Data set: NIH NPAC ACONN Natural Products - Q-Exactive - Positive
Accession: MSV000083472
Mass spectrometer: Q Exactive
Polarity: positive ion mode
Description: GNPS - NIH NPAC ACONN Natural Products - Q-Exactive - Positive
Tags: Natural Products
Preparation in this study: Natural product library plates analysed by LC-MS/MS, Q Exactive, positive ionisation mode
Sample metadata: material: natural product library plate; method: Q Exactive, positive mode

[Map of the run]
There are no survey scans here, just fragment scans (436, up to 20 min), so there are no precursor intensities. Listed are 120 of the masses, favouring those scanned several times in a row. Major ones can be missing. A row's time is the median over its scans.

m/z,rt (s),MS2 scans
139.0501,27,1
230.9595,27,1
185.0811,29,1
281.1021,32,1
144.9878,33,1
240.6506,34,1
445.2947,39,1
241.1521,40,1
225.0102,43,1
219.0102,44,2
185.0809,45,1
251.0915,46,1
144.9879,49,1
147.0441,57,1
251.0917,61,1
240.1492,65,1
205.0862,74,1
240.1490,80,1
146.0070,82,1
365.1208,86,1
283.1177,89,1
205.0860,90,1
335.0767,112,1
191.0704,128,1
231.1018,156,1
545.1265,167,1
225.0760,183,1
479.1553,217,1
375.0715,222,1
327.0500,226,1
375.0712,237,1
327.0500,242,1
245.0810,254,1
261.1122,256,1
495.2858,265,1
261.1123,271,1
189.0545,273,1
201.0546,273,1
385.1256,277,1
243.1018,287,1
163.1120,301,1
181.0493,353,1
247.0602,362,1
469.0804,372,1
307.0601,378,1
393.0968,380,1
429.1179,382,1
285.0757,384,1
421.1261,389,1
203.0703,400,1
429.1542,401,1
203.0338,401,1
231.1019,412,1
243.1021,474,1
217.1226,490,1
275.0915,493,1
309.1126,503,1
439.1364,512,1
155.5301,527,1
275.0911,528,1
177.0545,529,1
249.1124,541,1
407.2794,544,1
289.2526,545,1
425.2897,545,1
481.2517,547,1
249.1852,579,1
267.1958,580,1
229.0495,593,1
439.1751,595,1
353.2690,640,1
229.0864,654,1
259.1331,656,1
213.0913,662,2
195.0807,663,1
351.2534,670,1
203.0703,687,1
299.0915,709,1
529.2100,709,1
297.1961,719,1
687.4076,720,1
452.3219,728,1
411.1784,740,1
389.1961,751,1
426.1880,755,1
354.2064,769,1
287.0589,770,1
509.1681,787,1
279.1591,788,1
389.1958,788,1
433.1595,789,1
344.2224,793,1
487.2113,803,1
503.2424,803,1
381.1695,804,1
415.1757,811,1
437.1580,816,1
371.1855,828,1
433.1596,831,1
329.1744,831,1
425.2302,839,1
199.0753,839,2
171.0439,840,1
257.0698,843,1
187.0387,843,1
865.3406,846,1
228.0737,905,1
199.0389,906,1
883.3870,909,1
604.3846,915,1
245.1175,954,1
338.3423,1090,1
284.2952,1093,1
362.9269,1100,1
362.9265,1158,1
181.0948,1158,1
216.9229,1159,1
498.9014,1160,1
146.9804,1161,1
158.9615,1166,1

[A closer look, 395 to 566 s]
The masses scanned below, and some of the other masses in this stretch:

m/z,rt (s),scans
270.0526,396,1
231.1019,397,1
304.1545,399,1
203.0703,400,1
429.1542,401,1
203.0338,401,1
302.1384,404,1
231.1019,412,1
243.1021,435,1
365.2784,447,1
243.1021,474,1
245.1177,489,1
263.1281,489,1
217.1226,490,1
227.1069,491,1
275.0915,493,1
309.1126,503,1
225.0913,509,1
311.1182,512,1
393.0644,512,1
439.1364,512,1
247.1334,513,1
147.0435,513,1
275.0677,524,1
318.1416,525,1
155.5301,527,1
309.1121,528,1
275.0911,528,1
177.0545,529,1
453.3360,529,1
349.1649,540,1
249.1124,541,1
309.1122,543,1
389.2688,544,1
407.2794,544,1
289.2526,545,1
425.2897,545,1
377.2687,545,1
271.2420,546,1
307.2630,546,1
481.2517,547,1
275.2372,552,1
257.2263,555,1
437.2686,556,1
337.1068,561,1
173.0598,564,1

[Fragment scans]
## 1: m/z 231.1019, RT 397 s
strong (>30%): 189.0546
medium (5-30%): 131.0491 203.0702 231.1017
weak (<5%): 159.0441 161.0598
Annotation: The ion is C14H15O3+. (p = 1.00). Class: Coumarins and derivatives.
Peak formulas, by exact mass: 231.1017: C14H15O3+ (precursor) | 203.0702: C12H11O3+ (C2H4 lost) | 189.0546: C11H9O3+ (C3H6 lost) | 159.0441: C10H7O2+ (C4H8O lost) | 131.0491: C9H7O+ (C5H8O2 lost)

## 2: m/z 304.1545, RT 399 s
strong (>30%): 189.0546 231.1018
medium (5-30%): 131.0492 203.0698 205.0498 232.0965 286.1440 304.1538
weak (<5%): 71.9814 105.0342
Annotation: The ion is C17H22NO4+. (p = 0.97). Class: Coumarins and derivatives.
Peak formulas, by exact mass: 304.1538: C17H22NO4+ (precursor) | 286.1440: C17H20NO3+ (H2O lost) | 232.0965: C13H14NO3+ (C4H8O lost) | 231.1018: C14H15O3+ (C3H7NO lost) | 205.0498: C11H9O4+ (C6H13N lost) | 203.0698: C12H11O3+ (C5H11NO lost) | 189.0546: C11H9O3+ (C6H13NO lost) | 131.0492: C9H7O+ (C8H15NO3 lost)

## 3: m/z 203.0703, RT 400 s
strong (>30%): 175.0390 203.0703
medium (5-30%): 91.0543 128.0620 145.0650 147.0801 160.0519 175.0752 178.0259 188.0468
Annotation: The ion is C12H11O3+. (p = 1.00).
Peak formulas, by exact mass: 203.0703: C12H11O3+ (precursor) | 188.0468: C11H8O3+• | 175.0752: C11H11O2+ (CO lost) | 175.0390: C10H7O3+ (C2H4 lost) | 160.0519: C10H8O2+• | 147.0801: C10H11O+ (C2O2 lost) | 145.0650: C10H9O+ (C2H2O2 lost) | 128.0620: C10H8+• | 91.0543: C7H7+ (C5H4O3 lost)

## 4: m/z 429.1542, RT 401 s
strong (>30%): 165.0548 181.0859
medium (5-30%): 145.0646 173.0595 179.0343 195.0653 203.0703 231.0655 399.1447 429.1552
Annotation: The ion is C23H25O8+. (p = 0.96).
Peak formulas, by exact mass: 429.1552: C23H25O8+ (precursor) | 399.1447: C22H23O7+ (CH2O lost) | 231.0655: C13H11O4+ (C10H14O4 lost) | 203.0703: C12H11O3+ | 195.0653: C10H11O4+ | 181.0859: C10H13O3+ | 179.0343: C9H7O4+ | 173.0595: C11H9O2+ | 165.0548: C9H9O3+ | 145.0646: C10H9O+

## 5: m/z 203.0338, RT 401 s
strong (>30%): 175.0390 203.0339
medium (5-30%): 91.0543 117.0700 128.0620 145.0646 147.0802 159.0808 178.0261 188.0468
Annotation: The ion is C11H7O4+.

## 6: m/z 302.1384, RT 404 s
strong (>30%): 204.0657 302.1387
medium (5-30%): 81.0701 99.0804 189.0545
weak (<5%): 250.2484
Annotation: Likely formula C17H19NO4 ([M+H]+, ion C17H20NO4+). (p = 0.85).
Peak formulas, by exact mass: 302.1387: C17H20NO4+ (precursor) | 204.0657: C11H10NO3+ (C6H10O lost) | 189.0545: C11H9O3+ (C6H11NO lost) | 99.0804: C6H11O+ | 81.0701: C6H9+

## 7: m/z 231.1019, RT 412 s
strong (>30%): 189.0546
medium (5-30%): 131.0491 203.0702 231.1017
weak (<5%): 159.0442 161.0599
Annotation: The ion is C14H15O3+. (p = 1.00). Class: Coumarins and derivatives.
Peak formulas, by exact mass: 231.1017: C14H15O3+ (precursor) | 203.0702: C12H11O3+ (C2H4 lost) | 189.0546: C11H9O3+ (C3H6 lost) | 131.0491: C9H7O+ (C5H8O2 lost)

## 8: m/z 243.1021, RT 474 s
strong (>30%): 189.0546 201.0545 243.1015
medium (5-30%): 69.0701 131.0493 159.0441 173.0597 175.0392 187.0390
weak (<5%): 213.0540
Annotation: The ion is C15H15O3+. (p = 1.00). Class: Coumarins and derivatives.
Peak formulas, by exact mass: 243.1015: C15H15O3+ (precursor) | 213.0540: C13H9O3+ (C2H6 lost) | 201.0545: C12H9O3+ (C3H6 lost) | 189.0546: C11H9O3+ (C4H6 lost) | 187.0390: C11H7O3+ (C4H8 lost) | 175.0392: C10H7O3+ (C5H8 lost) | 173.0597: C11H9O2+ (C4H6O lost) | 159.0441: C10H7O2+ (C5H8O lost) | 131.0493: C9H7O+ (C6H8O2 lost) | 69.0701: C5H9+ (C10H6O3 lost)

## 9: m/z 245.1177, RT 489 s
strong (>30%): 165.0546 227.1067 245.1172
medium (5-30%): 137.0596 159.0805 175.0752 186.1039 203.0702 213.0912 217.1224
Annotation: The ion is C15H17O3+. (p = 0.99).
Peak formulas, by exact mass: 245.1172: C15H17O3+ (precursor) | 227.1067: C15H15O2+ (H2O lost) | 217.1224: C14H17O2+ (CO lost) | 213.0912: C14H13O2+ (CH4O lost) | 203.0702: C12H11O3+ (C3H6 lost) | 186.1039: C13H14O+• | 175.0752: C11H11O2+ (C4H6O lost) | 165.0546: C9H9O3+ (C6H8 lost) | 159.0805: C11H11O+ (C4H6O2 lost) | 137.0596: C8H9O2+ (C7H8O lost)

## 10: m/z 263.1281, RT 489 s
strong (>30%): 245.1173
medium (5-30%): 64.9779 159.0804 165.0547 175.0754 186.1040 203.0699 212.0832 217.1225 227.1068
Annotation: Likely formula C15H18O4 ([M+H]+, ion C15H19O4+). (p = 0.95).
Candidates for C15H18O4 [M+H]+, with the chance of each: C=CCC(C)C1Cc2cc(OC)cc(O)c2C(=O)O1 0.11 | not listed 0.89
Peak formulas, by exact mass: 245.1173: C15H17O3+ (H2O lost) | 227.1068: C15H15O2+ (2 H2O lost) | 217.1225: C14H17O2+ (CH2O2 lost) | 203.0699: C12H11O3+ (C3H8O lost) | 175.0754: C11H11O2+ (C4H8O2 lost) | 165.0547: C9H9O3+ (C6H10O lost) | 159.0804: C11H11O+ (C4H8O3 lost)

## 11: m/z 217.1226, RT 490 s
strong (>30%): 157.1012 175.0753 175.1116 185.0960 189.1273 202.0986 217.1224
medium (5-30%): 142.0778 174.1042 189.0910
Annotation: The ion is C14H17O2+. (p = 1.00).
Peak formulas, by exact mass: 217.1224: C14H17O2+ (precursor) | 202.0986: C13H14O2+• | 189.1273: C13H17O+ (CO lost) | 189.0910: C12H13O2+ (C2H4 lost) | 185.0960: C13H13O+ (CH4O lost) | 175.1116: C12H15O+ (C2H2O lost) | 175.0753: C11H11O2+ (C3H6 lost) | 174.1042: C12H14O+• | 157.1012: C12H13+ (C2H4O2 lost) | 142.0778: C11H10+•

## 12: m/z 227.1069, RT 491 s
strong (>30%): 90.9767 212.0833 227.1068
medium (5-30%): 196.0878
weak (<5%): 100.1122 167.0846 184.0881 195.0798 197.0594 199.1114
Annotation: Appears at about the same time as scan 10, and the two masses fit one molecule, C15H18O4, as [M+H]+ there and [M+H-2H2O]+ here. That would make the ion C15H15O2+.
Candidates for C15H14O2 [M+H]+, with the chance of each: 2,3-dimethoxy-6-prop-1-ynylnaphthalene, CC#Cc1ccc2cc(OC)c(OC)cc2c1 0.13 | 4,6-dimethoxy-3H-cyclopenta[b]naphthalene, COc1ccc2cc3c(c(OC)c2c1)CC=C3 0.05 | 3,4,5-trimethyl-5H-benzo[f][1]benzofuran-8-one, Cc1coc2cc3c(c(C)c12)C(C)C=CC3=O 0.03 | not listed 0.79
Peak formulas, by exact mass: 227.1068: C15H15O2+ (precursor) | 212.0833: C14H12O2+• | 199.1114: C14H15O+ (CO lost) | 197.0594: C13H9O2+ (C2H6 lost) | 196.0878: C14H12O+• | 195.0798: C14H11O+ (CH4O lost)

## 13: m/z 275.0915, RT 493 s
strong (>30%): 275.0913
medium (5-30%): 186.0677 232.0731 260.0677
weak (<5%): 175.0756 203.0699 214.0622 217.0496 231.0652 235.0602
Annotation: The ion is C15H15O5+. (p = 1.00).
Candidates, with the chance of each: COC1=CC(=O)C=C(c2ccc(OC)c(OC)c2)C1=O as [M+H]+ 0.11 | COC1=CC(=O)C(c2ccc(OC)c(OC)c2)=CC1=O as [M+H]+ 0.08 | Santalin, COc1c(O)cc2c(c1O)C(=O)C1=C(CCCC1)C2=O as [M+H]+ 0.06 | 3-ethyl-4-hydroxy-5,6,7-trimethoxynaphthalene-1,2-dione, CCC1=C(O)c2c(cc(OC)c(OC)c2OC)C(=O)C1=O as [M+H-H2O]+ 0.04 | COC1=CC(=O)c2c(O)c(C)c3c(c2C1=O)OC(C)C3 as [M+H]+ 0.04 | not listed 0.67
Peak formulas, by exact mass: 275.0913: C15H15O5+ (precursor) | 260.0677: C14H12O5+• | 235.0602: C12H11O5+ (C3H4 lost) | 232.0731: C13H12O4+• | 231.0652: C13H11O4+ (C2H4O lost) | 217.0496: C12H9O4+ (C3H6O lost) | 214.0622: C13H10O3+• | 203.0699: C12H11O3+ (C3H4O2 lost) | 186.0677: C12H10O2+• | 175.0756: C11H11O2+ (C4H4O3 lost)

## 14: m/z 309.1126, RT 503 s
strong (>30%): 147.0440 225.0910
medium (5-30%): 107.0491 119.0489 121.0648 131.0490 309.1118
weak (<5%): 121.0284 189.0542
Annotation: [M+H]+, C19H16O4, O=C(C=Cc1ccc(O)cc1)CC(=O)C=Cc1ccc(O)cc1, Bisdemethoxycurcumin [level 2] The isomer 5-hydroxy-1,7-bis(4-hydroxyphenyl)hepta-1,4,6-trien-3-one (O=C(C=Cc1ccc(O)cc1)C=C(O)C=Cc1ccc(O)cc1) fits about as well. Belongs to Phenylpropanoids and polyketides / Diarylheptanoids.
Peak formulas, by exact mass: 309.1118: C19H17O4+ (precursor) | 225.0910: C15H13O2+ (C4H4O2 lost) | 189.0542: C11H9O3+ (C8H8O lost) | 147.0440: C9H7O2+ (C10H10O2 lost) | 131.0490: C9H7O+ (C10H10O3 lost) | 121.0648: C8H9O+ (C11H8O3 lost) | 121.0284: C7H5O2+ (C12H12O2 lost) | 119.0489: C8H7O+ (C11H10O3 lost) | 107.0491: C7H7O+

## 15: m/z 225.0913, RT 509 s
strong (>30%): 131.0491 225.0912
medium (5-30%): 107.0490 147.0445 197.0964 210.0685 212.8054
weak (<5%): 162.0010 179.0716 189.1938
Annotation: The ion is C15H13O2+. (p = 1.00).
Peak formulas, by exact mass: 225.0912: C15H13O2+ (precursor) | 197.0964: C14H13O+ (CO lost) | 147.0445: C9H7O2+ (C6H6 lost) | 131.0491: C9H7O+ (C6H6O lost) | 107.0490: C7H7O+ (C8H6O lost)

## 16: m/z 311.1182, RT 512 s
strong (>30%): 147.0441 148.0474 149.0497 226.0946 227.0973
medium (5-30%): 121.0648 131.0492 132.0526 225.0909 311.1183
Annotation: Small ions: 121.0648 C8H9O+.

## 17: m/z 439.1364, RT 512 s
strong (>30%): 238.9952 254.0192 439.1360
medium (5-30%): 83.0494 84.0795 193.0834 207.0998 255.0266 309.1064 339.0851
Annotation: Putatively [3-hydroxy-1-(4-methoxy-7-oxofuro[3,2-g]chromen-9-yl)oxy-3-methylbutan-2-yl] (E)-2-methylbut-2-enoate (C22H24O8, [M+Na]+): CC(=CC)C(=O)OC(COc1c2occc2c(OC)c2ccc(=O)oc12)C(C)(C)O. Class: Phenylpropanoids and polyketides > Coumarins and derivatives.
Peak formulas, by exact mass: 439.1360: C22H24NaO8+ (precursor) | 255.0266: C12H8NaO5+ (C10H16O3 lost) | 254.0192: C12H7NaO5+• | 207.0998: C10H16NaO3+ | 193.0834: C9H14NaO3+ | 83.0494: C5H7O+ (*C(=O)C(C)=CC)

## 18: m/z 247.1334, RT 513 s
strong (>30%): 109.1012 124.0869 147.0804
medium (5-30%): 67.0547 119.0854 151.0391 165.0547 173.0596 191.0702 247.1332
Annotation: The ion is C15H19O3+. (p = 1.00).
Candidates, with the chance of each: Sydowic acid, (+)-, CC1(C)CCCC(C)(c2ccc(C(=O)O)cc2O)O1 as [M+H-H2O]+ 0.17 | 7,10-epoxysydonic acid, CC(C)C1CCC(C)(c2ccc(C(=O)O)cc2O)O1 as [M+H-H2O]+ 0.04 | 3-hydroxy-4-(3,6,6-trimethyloxan-3-yl)benzoic acid, CC1(C)CCC(C)(c2ccc(C(=O)O)cc2O)CO1 as [M+H-H2O]+ 0.04 | Penispidin B, CC12CCCC(C)(C1)c1ccc(C(=O)O)cc1O2 as [M+H]+ 0.04 | not listed 0.71
Peak formulas, by exact mass: 247.1332: C15H19O3+ (precursor) | 191.0702: C11H11O3+ (C4H8 lost) | 173.0596: C11H9O2+ (C4H10O lost) | 165.0547: C9H9O3+ (C6H10 lost) | 151.0391: C8H7O3+ (C7H12 lost) | 147.0804: C10H11O+ (C5H8O2 lost) | 119.0854: C9H11+ (C6H8O3 lost) | 109.1012: C8H13+ (C7H6O3 lost) | 67.0547: C5H7+ (C10H12O3 lost)

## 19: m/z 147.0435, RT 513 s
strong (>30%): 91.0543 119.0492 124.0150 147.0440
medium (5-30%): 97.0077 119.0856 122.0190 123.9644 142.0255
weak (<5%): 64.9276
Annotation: The ion is C9H7O2+. (p = 1.00).
Peak formulas, by exact mass: 147.0440: C9H7O2+ (precursor) | 119.0492: C8H7O+ (CO lost) | 91.0543: C7H7+ (C2O2 lost)

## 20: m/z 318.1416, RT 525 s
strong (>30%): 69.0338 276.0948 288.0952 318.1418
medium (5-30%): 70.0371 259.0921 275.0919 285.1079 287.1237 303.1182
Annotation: Precursor loses C3H6 to 276.0948. Small ions: 69.0338 C4H5O+. Tentative formulas, best first: C17H18F2N3O+, score 0.27.

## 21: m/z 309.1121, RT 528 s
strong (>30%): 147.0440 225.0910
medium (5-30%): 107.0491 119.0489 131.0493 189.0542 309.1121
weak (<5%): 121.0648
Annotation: C19H16O4, seen as [M+H]+. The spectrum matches Bisdemethoxycurcumin, O=C(C=Cc1ccc(O)cc1)CC(=O)C=Cc1ccc(O)cc1 (MSI level 2). The isomer 5-hydroxy-1,7-bis(4-hydroxyphenyl)hepta-1,4,6-trien-3-one (O=C(C=Cc1ccc(O)cc1)C=C(O)C=Cc1ccc(O)cc1) fits about as well. Compound class: Phenylpropanoids and polyketides / Diarylheptanoids.
Peak formulas, by exact mass: 309.1121: C19H17O4+ (precursor) | 225.0910: C15H13O2+ (C4H4O2 lost) | 189.0542: C11H9O3+ (C8H8O lost) | 147.0440: C9H7O2+ (C10H10O2 lost) | 131.0493: C9H7O+ (C10H10O3 lost) | 121.0648: C8H9O+ (C11H8O3 lost) | 119.0489: C8H7O+ (C11H10O3 lost) | 107.0491: C7H7O+

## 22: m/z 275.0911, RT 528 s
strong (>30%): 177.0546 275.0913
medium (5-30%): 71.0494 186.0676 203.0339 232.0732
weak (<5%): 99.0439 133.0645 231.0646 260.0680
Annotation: The ion is C15H15O5+. (p = 0.98). Class: Coumarins and derivatives.
Peak formulas, by exact mass: 275.0913: C15H15O5+ (precursor) | 203.0339: C11H7O4+ (C4H8O lost) | 177.0546: C10H9O3+ (C5H6O2 lost) | 99.0439: C5H7O2+ (C10H8O3 lost) | 71.0494: C4H7O+

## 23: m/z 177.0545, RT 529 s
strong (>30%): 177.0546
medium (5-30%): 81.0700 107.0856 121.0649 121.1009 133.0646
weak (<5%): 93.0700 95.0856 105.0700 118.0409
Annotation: Likely formula C10H8O3 ([M+H]+, ion C10H9O3+). (p = 0.71).
Candidates for C10H8O3 [M+H]+, with the chance of each: herniarin, COc1ccc2ccc(=O)oc2c1 0.06 | 6-methoxycoumarin, COc1ccc2oc(=O)ccc2c1 0.05 | not listed 0.89
Peak formulas, by exact mass: 177.0546: C10H9O3+ (precursor) | 133.0646: C9H9O+ (CO2 lost) | 121.0649: C8H9O+ (C2O2 lost) | 118.0409: C8H6O+• | 105.0700: C8H9+ (C2O3 lost) | 93.0700: C7H9+ (C3O3 lost)

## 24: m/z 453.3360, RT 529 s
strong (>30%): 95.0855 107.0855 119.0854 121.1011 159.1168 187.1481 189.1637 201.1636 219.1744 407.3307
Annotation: The ion is C30H45O3+. (p = 1.00). Class: Prenol lipids.
Peak formulas, by exact mass: 407.3307: C29H43O+ (CH2O2 lost) | 219.1744: C15H23O+ | 201.1636: C15H21+ | 189.1637: C14H21+ | 187.1481: C14H19+ | 159.1168: C12H15+ | 121.1011: C9H13+ | 119.0854: C9H11+ | 107.0855: C8H11+ | 95.0855: C7H11+

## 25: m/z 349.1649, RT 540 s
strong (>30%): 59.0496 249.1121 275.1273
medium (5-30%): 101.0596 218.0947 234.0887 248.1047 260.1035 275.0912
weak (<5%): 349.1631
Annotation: Tentative composition C19H25O6+. (p = 0.66).
Peak formulas, by exact mass: 349.1631: C19H25O6+ (precursor) | 275.1273: C16H19O4+ (C3H6O2 lost) | 275.0912: C15H15O5+ (C4H10O lost) | 249.1121: C14H17O4+ (C5H8O2 lost) | 234.0887: C13H14O4+• | 101.0596: C5H9O2+ | 59.0496: C3H7O+

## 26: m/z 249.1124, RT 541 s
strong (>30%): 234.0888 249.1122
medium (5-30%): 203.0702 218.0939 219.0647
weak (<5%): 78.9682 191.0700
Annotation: The ion is C14H17O4+. (p = 0.98).
Peak formulas, by exact mass: 249.1122: C14H17O4+ (precursor) | 234.0888: C13H14O4+• | 219.0647: C12H11O4+ (C2H6 lost) | 218.0939: C13H14O3+• | 203.0702: C12H11O3+ (C2H6O lost) | 191.0700: C11H11O3+ (C3H6O lost)

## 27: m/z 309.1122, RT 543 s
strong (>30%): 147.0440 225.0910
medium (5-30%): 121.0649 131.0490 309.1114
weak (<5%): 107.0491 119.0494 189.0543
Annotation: Neutral formula C19H16O4 ([M+H]+); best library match Bisdemethoxycurcumin, SMILES O=C(C=Cc1ccc(O)cc1)CC(=O)C=Cc1ccc(O)cc1. Could also be 5-hydroxy-1,7-bis(4-hydroxyphenyl)hepta-1,4,6-trien-3-one (O=C(C=Cc1ccc(O)cc1)C=C(O)C=Cc1ccc(O)cc1). Class: Phenylpropanoids and polyketides / Diarylheptanoids.
Peak formulas, by exact mass: 309.1114: C19H17O4+ (precursor) | 225.0910: C15H13O2+ (C4H4O2 lost) | 189.0543: C11H9O3+ (C8H8O lost) | 147.0440: C9H7O2+ (C10H10O2 lost) | 131.0490: C9H7O+ (C10H10O3 lost) | 121.0649: C8H9O+ (C11H8O3 lost) | 119.0494: C8H7O+ (C11H10O3 lost) | 107.0491: C7H7O+

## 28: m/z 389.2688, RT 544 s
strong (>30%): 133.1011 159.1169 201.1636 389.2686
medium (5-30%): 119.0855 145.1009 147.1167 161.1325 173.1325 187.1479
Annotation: The ion is C24H37O4+. (p = 0.98).
Peak formulas, by exact mass: 389.2686: C24H37O4+ (precursor) | 201.1636: C15H21+ (C9H16O4 lost) | 187.1479: C14H19+ | 173.1325: C13H17+ | 161.1325: C12H17+ | 159.1169: C12H15+ | 147.1167: C11H15+ | 145.1009: C11H13+ | 133.1011: C10H13+ | 119.0855: C9H11+

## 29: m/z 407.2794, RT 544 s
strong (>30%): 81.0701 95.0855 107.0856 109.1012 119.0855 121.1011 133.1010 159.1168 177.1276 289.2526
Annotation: The ion is C24H39O5+. (p = 0.99). Class: Prenol lipids.
Peak formulas, by exact mass: 289.2526: C20H33O+ (C4H6O4 lost) | 177.1276: C12H17O+ | 159.1168: C12H15+ | 133.1010: C10H13+ | 121.1011: C9H13+ | 119.0855: C9H11+ | 109.1012: C8H13+ | 107.0856: C8H11+ | 95.0855: C7H11+ | 81.0701: C6H9+

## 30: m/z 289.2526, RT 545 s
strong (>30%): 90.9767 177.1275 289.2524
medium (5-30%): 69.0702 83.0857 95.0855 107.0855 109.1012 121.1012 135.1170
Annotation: The ion is C20H33O+. (p = 1.00).
Peak formulas, by exact mass: 289.2524: C20H33O+ (precursor) | 177.1275: C12H17O+ (C8H16 lost) | 135.1170: C10H15+ (C10H18O lost) | 121.1012: C9H13+ (C11H20O lost) | 109.1012: C8H13+ (C12H20O lost) | 107.0855: C8H11+ (C12H22O lost) | 95.0855: C7H11+ (C13H22O lost) | 83.0857: C6H11+ | 69.0702: C5H9+

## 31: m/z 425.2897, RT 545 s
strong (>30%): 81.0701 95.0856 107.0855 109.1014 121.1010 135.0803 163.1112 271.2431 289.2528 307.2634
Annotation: The ion is C24H41O6+. (p = 0.99). Class: Prenol lipids.
Peak formulas, by exact mass: 307.2634: C20H35O2+ (C4H6O4 lost) | 289.2528: C20H33O+ (C4H8O5 lost) | 163.1112: C11H15O+ | 135.0803: C9H11O+ | 121.1010: C9H13+ | 109.1014: C8H13+ | 107.0855: C8H11+ | 95.0856: C7H11+ | 81.0701: C6H9+

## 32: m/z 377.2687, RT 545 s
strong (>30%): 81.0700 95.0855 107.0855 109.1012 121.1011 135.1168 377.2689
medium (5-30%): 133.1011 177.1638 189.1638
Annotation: The ion is C23H37O4+. (p = 1.00).
Peak formulas, by exact mass: 377.2689: C23H37O4+ (precursor) | 189.1638: C14H21+ (C9H16O4 lost) | 177.1638: C13H21+ | 135.1168: C10H15+ | 133.1011: C10H13+ | 121.1011: C9H13+ | 109.1012: C8H13+ | 107.0855: C8H11+ | 95.0855: C7H11+ | 81.0700: C6H9+

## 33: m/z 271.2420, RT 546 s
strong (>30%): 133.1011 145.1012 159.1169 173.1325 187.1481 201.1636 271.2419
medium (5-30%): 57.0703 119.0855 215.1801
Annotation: The ion is C20H31+. (p = 1.00).
Peak formulas, by exact mass: 271.2419: C20H31+ (precursor) | 215.1801: C16H23+ (C4H8 lost) | 201.1636: C15H21+ (C5H10 lost) | 187.1481: C14H19+ (C6H12 lost) | 173.1325: C13H17+ (C7H14 lost) | 159.1169: C12H15+ (C8H16 lost) | 145.1012: C11H13+ (C9H18 lost) | 133.1011: C10H13+ (C10H18 lost) | 119.0855: C9H11+ (C11H20 lost) | 57.0703: C4H9+

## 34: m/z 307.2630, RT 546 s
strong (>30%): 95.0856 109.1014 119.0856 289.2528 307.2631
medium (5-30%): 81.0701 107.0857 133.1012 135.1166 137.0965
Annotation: The ion is C20H35O2+. (p = 1.00).
Peak formulas, by exact mass: 307.2631: C20H35O2+ (precursor) | 289.2528: C20H33O+ (H2O lost) | 137.0965: C9H13O+ (C11H22O lost) | 135.1166: C10H15+ (C10H20O2 lost) | 133.1012: C10H13+ (C10H22O2 lost) | 119.0856: C9H11+ (C11H24O2 lost) | 109.1014: C8H13+ (C12H22O2 lost) | 107.0857: C8H11+ | 95.0856: C7H11+ | 81.0701: C6H9+

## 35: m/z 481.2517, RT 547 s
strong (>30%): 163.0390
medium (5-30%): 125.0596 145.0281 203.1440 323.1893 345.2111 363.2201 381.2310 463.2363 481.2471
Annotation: Small ions: 125.0596 C7H9O2+.

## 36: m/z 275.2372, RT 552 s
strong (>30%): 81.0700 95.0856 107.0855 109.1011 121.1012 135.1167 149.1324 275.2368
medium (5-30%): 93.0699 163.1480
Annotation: The ion is C19H31O+. (p = 1.00).
Peak formulas, by exact mass: 275.2368: C19H31O+ (precursor) | 163.1480: C12H19+ (C7H12O lost) | 149.1324: C11H17+ (C8H14O lost) | 135.1167: C10H15+ (C9H16O lost) | 121.1012: C9H13+ (C10H18O lost) | 109.1011: C8H13+ (C11H18O lost) | 107.0855: C8H11+ (C11H20O lost) | 95.0856: C7H11+ (C12H20O lost) | 93.0699: C7H9+ (C12H22O lost) | 81.0700: C6H9+ (C13H22O lost)

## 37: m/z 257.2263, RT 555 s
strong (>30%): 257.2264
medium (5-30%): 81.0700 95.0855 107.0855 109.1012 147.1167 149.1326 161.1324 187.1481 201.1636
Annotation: The ion is C19H29+. (p = 1.00). Class: Steroids and steroid derivatives.
Peak formulas, by exact mass: 257.2264: C19H29+ (precursor) | 201.1636: C15H21+ (C4H8 lost) | 187.1481: C14H19+ (C5H10 lost) | 161.1324: C12H17+ (C7H12 lost) | 149.1326: C11H17+ (C8H12 lost) | 147.1167: C11H15+ (C8H14 lost) | 109.1012: C8H13+ (C11H16 lost) | 107.0855: C8H11+ (C11H18 lost) | 95.0855: C7H11+ (C12H18 lost) | 81.0700: C6H9+ (C13H20 lost)

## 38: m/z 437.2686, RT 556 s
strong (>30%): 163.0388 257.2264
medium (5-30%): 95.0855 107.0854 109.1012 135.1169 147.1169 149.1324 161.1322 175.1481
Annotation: Tentative composition C28H37O4+. (p = 0.86).
Peak formulas, by exact mass: 257.2264: C19H29+ (C9H8O4 lost) | 175.1481: C13H19+ | 163.0388: C9H7O3+ | 161.1322: C12H17+ | 149.1324: C11H17+ | 147.1169: C11H15+ | 135.1169: C10H15+ | 109.1012: C8H13+ | 107.0854: C8H11+ | 95.0855: C7H11+

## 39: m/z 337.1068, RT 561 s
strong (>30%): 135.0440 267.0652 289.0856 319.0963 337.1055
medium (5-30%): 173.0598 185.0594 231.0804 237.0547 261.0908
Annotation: Level 2: Sesamin | C20H18O6 | [M+H-H2O]+ | c1cc2c(cc1C1OCC3C(c4ccc5c(c4)OCO5)OCC13)OCO2. Class: Lignans, neolignans and related compounds / Furanoid lignans.
Peak formulas, by exact mass: 337.1055: C20H17O5+ (precursor) | 319.0963: C20H15O4+ (H2O lost) | 289.0856: C19H13O3+ (CH4O2 lost) | 267.0652: C16H11O4+ (C4H6O lost) | 261.0908: C18H13O2+ (C2H4O3 lost) | 237.0547: C15H9O3+ (C5H8O2 lost) | 231.0804: C17H11O+ (C3H6O4 lost) | 185.0594: C12H9O2+ (C8H8O3 lost) | 173.0598: C11H9O2+ (C9H8O3 lost) | 135.0440: C8H7O2+

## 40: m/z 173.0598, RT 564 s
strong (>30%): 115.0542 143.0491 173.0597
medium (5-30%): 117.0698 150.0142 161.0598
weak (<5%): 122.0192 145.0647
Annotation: The ion is C11H9O2+. (p = 1.00).
Peak formulas, by exact mass: 173.0597: C11H9O2+ (precursor) | 143.0491: C10H7O+ (CH2O lost) | 117.0698: C9H9+ (C2O2 lost) | 115.0542: C9H7+ (C2H2O2 lost)

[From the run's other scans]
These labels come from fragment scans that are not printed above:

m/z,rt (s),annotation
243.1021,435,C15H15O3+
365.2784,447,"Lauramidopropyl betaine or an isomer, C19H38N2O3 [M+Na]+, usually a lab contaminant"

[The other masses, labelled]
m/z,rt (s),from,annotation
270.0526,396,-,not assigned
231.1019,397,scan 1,C14H15O3+
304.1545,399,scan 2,C17H22NO4+
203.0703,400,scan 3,C12H11O3+
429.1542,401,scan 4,C23H25O8+
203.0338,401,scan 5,probably C11H7O4+
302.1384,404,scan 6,probably C17H19NO4 [M+H]+
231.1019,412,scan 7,C14H15O3+
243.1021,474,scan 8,C15H15O3+
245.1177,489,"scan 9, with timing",probably [M+H-H2O]+ of the molecule that gives 263.1281 (C15H18O4)
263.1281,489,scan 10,probably C15H18O4 [M+H]+
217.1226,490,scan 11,C14H17O2+
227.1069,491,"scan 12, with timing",probably [M+H-2H2O]+ of the molecule that gives 263.1281 (C15H18O4)
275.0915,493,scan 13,C15H15O5+
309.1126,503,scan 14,"putatively Bisdemethoxycurcumin or an isomer, C19H16O4 [M+H]+"
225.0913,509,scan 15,C15H13O2+
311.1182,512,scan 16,not assigned
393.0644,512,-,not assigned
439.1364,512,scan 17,"putatively [3-hydroxy-1-(4-methoxy-7-oxofuro[3,2-g]chromen-9-yl)oxy-3-methylbutan-2-yl] (E)-2-methylbut-2-enoate, C22H24O8 [M+Na]+"
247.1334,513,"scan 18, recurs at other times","C15H19O3+ (perhaps background, or a peak's tail)"
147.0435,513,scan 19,C9H7O2+
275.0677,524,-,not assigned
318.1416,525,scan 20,not assigned
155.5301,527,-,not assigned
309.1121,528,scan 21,"putatively Bisdemethoxycurcumin or an isomer, C19H16O4 [M+H]+"
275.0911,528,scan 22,C15H15O5+
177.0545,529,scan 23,probably C10H8O3 [M+H]+
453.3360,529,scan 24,C30H45O3+
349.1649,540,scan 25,tentatively C19H25O6+
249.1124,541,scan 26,C14H17O4+
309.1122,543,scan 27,"putatively Bisdemethoxycurcumin or an isomer, C19H16O4 [M+H]+"
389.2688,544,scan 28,C24H37O4+
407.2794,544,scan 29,C24H39O5+
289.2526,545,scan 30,C20H33O+
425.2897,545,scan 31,C24H41O6+
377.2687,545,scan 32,C23H37O4+
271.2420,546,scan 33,C20H31+
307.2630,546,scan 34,C20H35O2+
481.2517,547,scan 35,not assigned
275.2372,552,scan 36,C19H31O+
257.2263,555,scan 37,C19H29+
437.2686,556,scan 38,tentatively C28H37O4+
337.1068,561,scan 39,"putatively Sesamin, C20H18O6 [M+H-H2O]+"
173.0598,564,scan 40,C11H9O2+

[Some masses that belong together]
- At 489 s, 3 masses probably come from one molecule, C15H18O4: 263.1281 [M+H]+, 245.1177 [M+H-H2O]+ and 227.1069 [M+H-2H2O]+.